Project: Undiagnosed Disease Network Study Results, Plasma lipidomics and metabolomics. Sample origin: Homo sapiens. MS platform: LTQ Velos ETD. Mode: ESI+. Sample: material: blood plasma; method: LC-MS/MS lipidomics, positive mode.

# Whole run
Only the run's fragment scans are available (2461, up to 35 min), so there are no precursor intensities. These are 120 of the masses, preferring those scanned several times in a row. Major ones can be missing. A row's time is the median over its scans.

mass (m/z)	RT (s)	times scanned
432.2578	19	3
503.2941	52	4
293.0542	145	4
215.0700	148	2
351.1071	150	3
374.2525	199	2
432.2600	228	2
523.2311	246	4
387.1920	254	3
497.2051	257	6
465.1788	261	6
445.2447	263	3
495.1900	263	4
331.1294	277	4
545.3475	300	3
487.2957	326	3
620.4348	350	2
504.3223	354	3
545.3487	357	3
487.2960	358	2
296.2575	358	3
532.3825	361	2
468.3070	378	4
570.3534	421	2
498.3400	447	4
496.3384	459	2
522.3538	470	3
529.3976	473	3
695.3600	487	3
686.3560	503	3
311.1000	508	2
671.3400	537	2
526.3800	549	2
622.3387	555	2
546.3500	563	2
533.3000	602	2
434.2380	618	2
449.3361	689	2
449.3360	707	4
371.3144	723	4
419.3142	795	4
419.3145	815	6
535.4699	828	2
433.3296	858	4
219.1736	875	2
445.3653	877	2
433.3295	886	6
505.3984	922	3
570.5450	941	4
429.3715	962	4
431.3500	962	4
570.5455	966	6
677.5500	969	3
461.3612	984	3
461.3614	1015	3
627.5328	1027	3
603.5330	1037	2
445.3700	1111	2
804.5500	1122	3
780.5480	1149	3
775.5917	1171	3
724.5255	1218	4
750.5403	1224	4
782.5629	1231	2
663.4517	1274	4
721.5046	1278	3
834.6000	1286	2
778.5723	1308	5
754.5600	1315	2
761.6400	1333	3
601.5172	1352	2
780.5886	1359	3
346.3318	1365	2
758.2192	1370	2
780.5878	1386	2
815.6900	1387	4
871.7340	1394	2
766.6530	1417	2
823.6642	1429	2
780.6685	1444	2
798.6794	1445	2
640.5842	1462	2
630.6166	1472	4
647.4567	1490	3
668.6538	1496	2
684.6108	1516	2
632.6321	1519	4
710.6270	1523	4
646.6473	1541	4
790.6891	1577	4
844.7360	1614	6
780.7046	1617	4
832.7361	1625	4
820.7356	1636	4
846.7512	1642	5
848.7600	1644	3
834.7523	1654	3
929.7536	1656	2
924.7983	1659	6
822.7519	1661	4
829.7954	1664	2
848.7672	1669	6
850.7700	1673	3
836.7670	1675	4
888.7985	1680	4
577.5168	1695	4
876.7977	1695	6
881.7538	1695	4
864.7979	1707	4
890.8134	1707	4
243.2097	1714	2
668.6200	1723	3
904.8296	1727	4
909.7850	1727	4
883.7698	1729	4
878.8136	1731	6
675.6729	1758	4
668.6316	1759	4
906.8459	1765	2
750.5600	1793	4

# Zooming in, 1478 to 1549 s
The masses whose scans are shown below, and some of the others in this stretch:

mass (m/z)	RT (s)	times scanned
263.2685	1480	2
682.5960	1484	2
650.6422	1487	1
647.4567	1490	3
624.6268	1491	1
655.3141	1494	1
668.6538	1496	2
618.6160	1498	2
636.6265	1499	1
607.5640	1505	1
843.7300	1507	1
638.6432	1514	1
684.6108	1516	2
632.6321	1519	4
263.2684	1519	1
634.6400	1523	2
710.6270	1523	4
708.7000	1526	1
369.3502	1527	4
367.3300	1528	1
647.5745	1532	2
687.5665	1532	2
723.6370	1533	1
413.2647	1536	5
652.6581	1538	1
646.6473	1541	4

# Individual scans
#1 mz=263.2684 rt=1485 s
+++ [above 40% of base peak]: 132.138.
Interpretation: Ion formula probably C14H35N2O2+.
Fragment ions: 132.138 C7H18NO+

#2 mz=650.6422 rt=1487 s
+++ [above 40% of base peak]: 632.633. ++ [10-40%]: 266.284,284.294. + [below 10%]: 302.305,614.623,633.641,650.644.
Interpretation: Tentatively the lipid Cer 42:1;O2 (C42H83NO3, [M+H]+).
Fragment ions: 266.284 C18H36N+; 284.294 C18H38NO+; 302.305 C18H40NO2+; 614.623 C42H80NO+ (2 H2O lost); 632.633 C42H82NO2+ (H2O lost); 650.644 precursor

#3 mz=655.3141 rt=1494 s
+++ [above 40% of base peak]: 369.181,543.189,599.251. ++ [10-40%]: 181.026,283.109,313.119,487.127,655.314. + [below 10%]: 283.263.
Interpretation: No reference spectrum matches. Candidate ion formulas, none certain: C33H53O9P2+, score 0.16. Mass differences fit C4H8 to 599.251.

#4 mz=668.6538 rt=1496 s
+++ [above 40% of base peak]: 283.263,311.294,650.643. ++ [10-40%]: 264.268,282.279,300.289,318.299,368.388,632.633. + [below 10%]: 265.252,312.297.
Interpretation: Likely the lipid Cer 42:0;O3 (C42H85NO4, [M+H]+).
Fragment ions: 264.268 C18H34N+; 265.252 C18H33O+; 282.279 C18H36NO+; 283.263 C18H35O2+; 300.289 C18H38NO2+; 311.294 C20H39O2+; 318.299 C18H40NO3+; 368.388 C24H50NO+; 632.633 C42H82NO2+ (2 H2O lost); 650.643 C42H84NO3+ (H2O lost)

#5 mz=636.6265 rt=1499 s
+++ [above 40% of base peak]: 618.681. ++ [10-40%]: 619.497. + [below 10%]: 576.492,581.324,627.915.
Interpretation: Likely inorganic or metal-containing ion.

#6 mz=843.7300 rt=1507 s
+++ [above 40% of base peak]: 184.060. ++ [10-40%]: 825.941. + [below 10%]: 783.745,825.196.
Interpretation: Ion formula probably C49H100N2O6P+. A better scan would help confirm this.

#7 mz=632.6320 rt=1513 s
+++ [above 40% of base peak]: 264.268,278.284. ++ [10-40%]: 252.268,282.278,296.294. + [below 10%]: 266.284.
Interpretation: ceramide; Cer 42:1;O2; C42H83NO3; [M+H-H2O]+. Only the total of carbons and double bonds is known.
Fragment ions: 252.268 C17H34N+; 264.268 C18H34N+; 266.284 C18H36N+; 278.284 C19H36N+; 282.278 C18H36NO+; 296.294 C19H38NO+

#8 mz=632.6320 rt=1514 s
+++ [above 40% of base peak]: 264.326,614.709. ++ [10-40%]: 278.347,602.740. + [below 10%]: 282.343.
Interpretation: Ion formula probably C42H82NO2+. A better scan would help confirm this. Much of the strong signal is not assigned to this ion.

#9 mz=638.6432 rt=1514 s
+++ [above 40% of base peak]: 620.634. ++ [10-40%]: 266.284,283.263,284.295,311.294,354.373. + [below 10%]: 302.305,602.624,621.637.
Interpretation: Likely the lipid Cer 41:0;O2 (C41H83NO3, [M+H]+).
Fragment ions: 266.284 C18H36N+; 283.263 C18H35O2+; 284.295 C18H38NO+; 302.305 C18H40NO2+; 311.294 C20H39O2+; 354.373 C23H48NO+; 602.624 C41H80NO+ (2 H2O lost); 620.634 C41H82NO2+ (H2O lost)

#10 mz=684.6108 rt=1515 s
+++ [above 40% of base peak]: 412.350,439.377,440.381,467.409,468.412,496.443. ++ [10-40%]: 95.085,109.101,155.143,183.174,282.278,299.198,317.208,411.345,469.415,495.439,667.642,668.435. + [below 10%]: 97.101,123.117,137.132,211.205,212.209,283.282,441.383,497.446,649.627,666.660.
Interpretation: triacylglycerol; TG 38:0; C41H78O6; [M+NH4]+.
Fragment ions: 95.085 C7H11+; 97.101 C7H13+; 109.101 C8H13+; 123.117 C9H15+; 137.132 C10H17+; 155.143 C10H19O+; 183.174 C12H23O+; 211.205 C14H27O+; 282.278 C18H36NO+; 411.345 C25H47O4+; 439.377 C27H51O4+; 467.409 C29H55O4+; 495.439 C31H59O4+

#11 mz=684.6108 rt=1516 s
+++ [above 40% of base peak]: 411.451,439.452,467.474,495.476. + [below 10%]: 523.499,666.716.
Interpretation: Ion formula probably C41H82NO6+.

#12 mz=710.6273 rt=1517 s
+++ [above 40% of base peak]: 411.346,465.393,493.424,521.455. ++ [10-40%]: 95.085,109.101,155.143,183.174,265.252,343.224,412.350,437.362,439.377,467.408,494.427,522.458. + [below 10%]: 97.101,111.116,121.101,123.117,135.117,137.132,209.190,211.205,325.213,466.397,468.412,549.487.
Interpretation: Level 3: TG 40:1 | C43H80O6 | [M+NH4]+. Only the total of carbons and double bonds is known.
Fragment ions: 95.085 C7H11+; 97.101 C7H13+; 109.101 C8H13+; 111.116 C8H15+; 121.101 C9H13+; 123.117 C9H15+; 135.117 C10H15+; 137.132 C10H17+; 155.143 C10H19O+; 183.174 C12H23O+; 209.190 C14H25O+; 211.205 C14H27O+; 265.252 C18H33O+; 411.346 C25H47O4+; 437.362 C27H49O4+; 439.377 C27H51O4+; 465.393 C29H53O4+; 467.408 C29H55O4+; 493.424 C31H57O4+; 521.455 C33H61O4+; 549.487 C35H65O4+

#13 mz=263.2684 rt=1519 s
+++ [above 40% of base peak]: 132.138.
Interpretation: Ion formula probably C14H35N2O2+.
Fragment ions: 132.138 C7H18NO+

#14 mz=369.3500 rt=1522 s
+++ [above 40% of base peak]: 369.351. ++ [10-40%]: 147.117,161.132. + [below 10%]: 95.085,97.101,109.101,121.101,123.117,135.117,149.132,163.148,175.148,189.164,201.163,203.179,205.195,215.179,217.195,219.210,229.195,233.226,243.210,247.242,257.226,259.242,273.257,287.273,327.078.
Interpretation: Composition C27H45+; not identified further.
Fragment ions: 95.085 C7H11+; 97.101 C7H13+; 109.101 C8H13+; 121.101 C9H13+; 123.117 C9H15+; 135.117 C10H15+; 147.117 C11H15+; 149.132 C11H17+; 161.132 C12H17+; 163.148 C12H19+; 175.148 C13H19+; 189.164 C14H21+; 201.163 C15H21+; 203.179 C15H23+; 205.195 C15H25+; 215.179 C16H23+; 217.195 C16H25+; 219.210 C16H27+; 229.195 C17H25+; 233.226 C17H29+; 243.210 C18H27+; 247.242 C18H31+; 257.226 C19H29+; 259.242 C19H31+; 273.257 C20H33+ (C7H12 lost); 287.273 C21H35+ (C6H10 lost); 369.351 precursor

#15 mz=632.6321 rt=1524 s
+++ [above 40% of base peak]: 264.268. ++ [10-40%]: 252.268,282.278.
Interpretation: [M+H-H2O]+ of Cer 18:1;O2/24:0, C42H83NO3 (rule-based lipid annotation). Double-bond positions are not determined.
Fragment ions: 252.268 C17H34N+; 264.268 C18H34N+; 282.278 C18H36NO+

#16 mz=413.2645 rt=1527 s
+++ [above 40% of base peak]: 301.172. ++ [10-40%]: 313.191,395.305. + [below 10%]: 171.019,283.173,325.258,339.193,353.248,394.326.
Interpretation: Ion formula probably C24H38NaO4+. A better scan would help confirm this.

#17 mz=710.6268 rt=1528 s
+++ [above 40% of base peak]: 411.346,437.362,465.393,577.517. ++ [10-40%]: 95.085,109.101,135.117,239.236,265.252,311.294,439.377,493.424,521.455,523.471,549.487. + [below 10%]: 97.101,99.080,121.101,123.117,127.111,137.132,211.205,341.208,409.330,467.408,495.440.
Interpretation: Lipid: TG 40:1 (C43H80O6, [M+NH4]+). Only the total of carbons and double bonds is known.
Fragment ions: 95.085 C7H11+; 97.101 C7H13+; 99.080 C6H11O+; 109.101 C8H13+; 121.101 C9H13+; 123.117 C9H15+; 127.111 C8H15O+; 135.117 C10H15+; 137.132 C10H17+; 211.205 C14H27O+; 239.236 C16H31O+; 265.252 C18H33O+; 311.294 C20H39O2+; 409.330 C25H45O4+; 411.346 C25H47O4+; 437.362 C27H49O4+; 439.377 C27H51O4+; 465.393 C29H53O4+; 467.408 C29H55O4+; 493.424 C31H57O4+; 495.440 C31H59O4+; 521.455 C33H61O4+; 523.471 C33H63O4+; 549.487 C35H65O4+; 577.517 C37H69O4+

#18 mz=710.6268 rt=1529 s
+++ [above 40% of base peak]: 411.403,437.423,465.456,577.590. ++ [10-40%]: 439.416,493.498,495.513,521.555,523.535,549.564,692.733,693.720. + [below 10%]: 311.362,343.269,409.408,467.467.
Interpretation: Composition C43H84NO6+; not identified further. A better scan would help confirm this.

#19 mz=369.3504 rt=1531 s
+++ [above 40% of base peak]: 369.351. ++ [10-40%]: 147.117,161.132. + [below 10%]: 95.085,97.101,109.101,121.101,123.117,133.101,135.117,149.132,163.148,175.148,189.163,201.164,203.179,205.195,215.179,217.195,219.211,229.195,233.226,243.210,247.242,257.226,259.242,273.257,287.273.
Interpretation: Composition C27H45+; not identified further.
Fragment ions: 95.085 C7H11+; 97.101 C7H13+; 109.101 C8H13+; 121.101 C9H13+; 123.117 C9H15+; 133.101 C10H13+; 135.117 C10H15+; 147.117 C11H15+; 149.132 C11H17+; 161.132 C12H17+; 163.148 C12H19+; 175.148 C13H19+; 189.163 C14H21+; 201.164 C15H21+; 203.179 C15H23+; 205.195 C15H25+; 215.179 C16H23+; 217.195 C16H25+; 219.211 C16H27+; 229.195 C17H25+; 233.226 C17H29+; 243.210 C18H27+; 247.242 C18H31+; 257.226 C19H29+; 259.242 C19H31+; 273.257 C20H33+ (C7H12 lost); 287.273 C21H35+ (C6H10 lost); 369.351 precursor

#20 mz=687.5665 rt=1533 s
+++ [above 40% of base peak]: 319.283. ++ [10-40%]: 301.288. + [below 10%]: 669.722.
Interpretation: Ion formula probably C45H76NaO3+. A better scan would help confirm this.

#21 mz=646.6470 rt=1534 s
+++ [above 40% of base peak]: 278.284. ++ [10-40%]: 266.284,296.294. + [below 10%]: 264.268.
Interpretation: Composition C43H84NO2+; not identified further.
Fragment ions: 264.268 C18H34N+; 266.284 C18H36N+; 278.284 C19H36N+; 296.294 C19H38NO+

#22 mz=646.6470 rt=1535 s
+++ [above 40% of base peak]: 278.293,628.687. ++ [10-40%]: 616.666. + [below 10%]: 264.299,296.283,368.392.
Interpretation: Composition C43H84NO2+; not identified further. A better scan would help confirm this. Much of the strong signal is not assigned to this ion.

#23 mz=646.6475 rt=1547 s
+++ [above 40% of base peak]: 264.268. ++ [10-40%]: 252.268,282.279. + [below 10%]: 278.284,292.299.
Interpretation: Fragments are those of a ceramide. Mass fits Cer 18:1;O2/25:0, C43H85NO3, as [M+H-H2O]+.
Fragment ions: 252.268 C17H34N+; 264.268 C18H34N+; 278.284 C19H36N+; 282.279 C18H36NO+; 292.299 C20H38N+

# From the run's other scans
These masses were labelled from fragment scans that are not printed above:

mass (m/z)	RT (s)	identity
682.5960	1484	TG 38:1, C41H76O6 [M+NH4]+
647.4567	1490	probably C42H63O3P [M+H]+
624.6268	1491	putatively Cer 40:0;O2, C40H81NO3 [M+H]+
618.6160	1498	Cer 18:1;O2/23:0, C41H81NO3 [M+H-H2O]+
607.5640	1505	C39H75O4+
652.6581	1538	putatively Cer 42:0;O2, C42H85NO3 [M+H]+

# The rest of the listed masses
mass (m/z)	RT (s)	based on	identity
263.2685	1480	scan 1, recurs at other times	tentatively C14H35N2O2+ (perhaps background, or a peak's tail)
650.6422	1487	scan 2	tentatively Cer 42:1;O2, C42H83NO3 [M+H]+
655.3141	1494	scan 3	no label
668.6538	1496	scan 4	likely Cer 42:0;O3, C42H85NO4 [M+H]+
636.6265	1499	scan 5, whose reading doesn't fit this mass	no label
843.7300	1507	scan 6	tentatively C49H100N2O6P+
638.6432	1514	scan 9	likely Cer 41:0;O2, C41H83NO3 [M+H]+
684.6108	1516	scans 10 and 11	TG 38:0, C41H78O6 [M+NH4]+
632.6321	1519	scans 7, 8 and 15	Cer 42:1;O2, C42H83NO3 [M+H-H2O]+
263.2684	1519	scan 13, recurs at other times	tentatively C14H35N2O2+ (perhaps background, or a peak's tail)
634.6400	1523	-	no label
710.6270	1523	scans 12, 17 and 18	TG 40:1, C43H80O6 [M+NH4]+
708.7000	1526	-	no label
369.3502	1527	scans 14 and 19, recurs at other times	C27H45+ (perhaps background, or a peak's tail)
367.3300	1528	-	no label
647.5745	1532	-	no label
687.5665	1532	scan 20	tentatively C45H76NaO3+
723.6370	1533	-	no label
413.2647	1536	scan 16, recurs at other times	tentatively C24H38NaO4+ (perhaps background, or a peak's tail)
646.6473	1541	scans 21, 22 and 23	Cer 18:1;O2/25:0, C43H85NO3 [M+H-H2O]+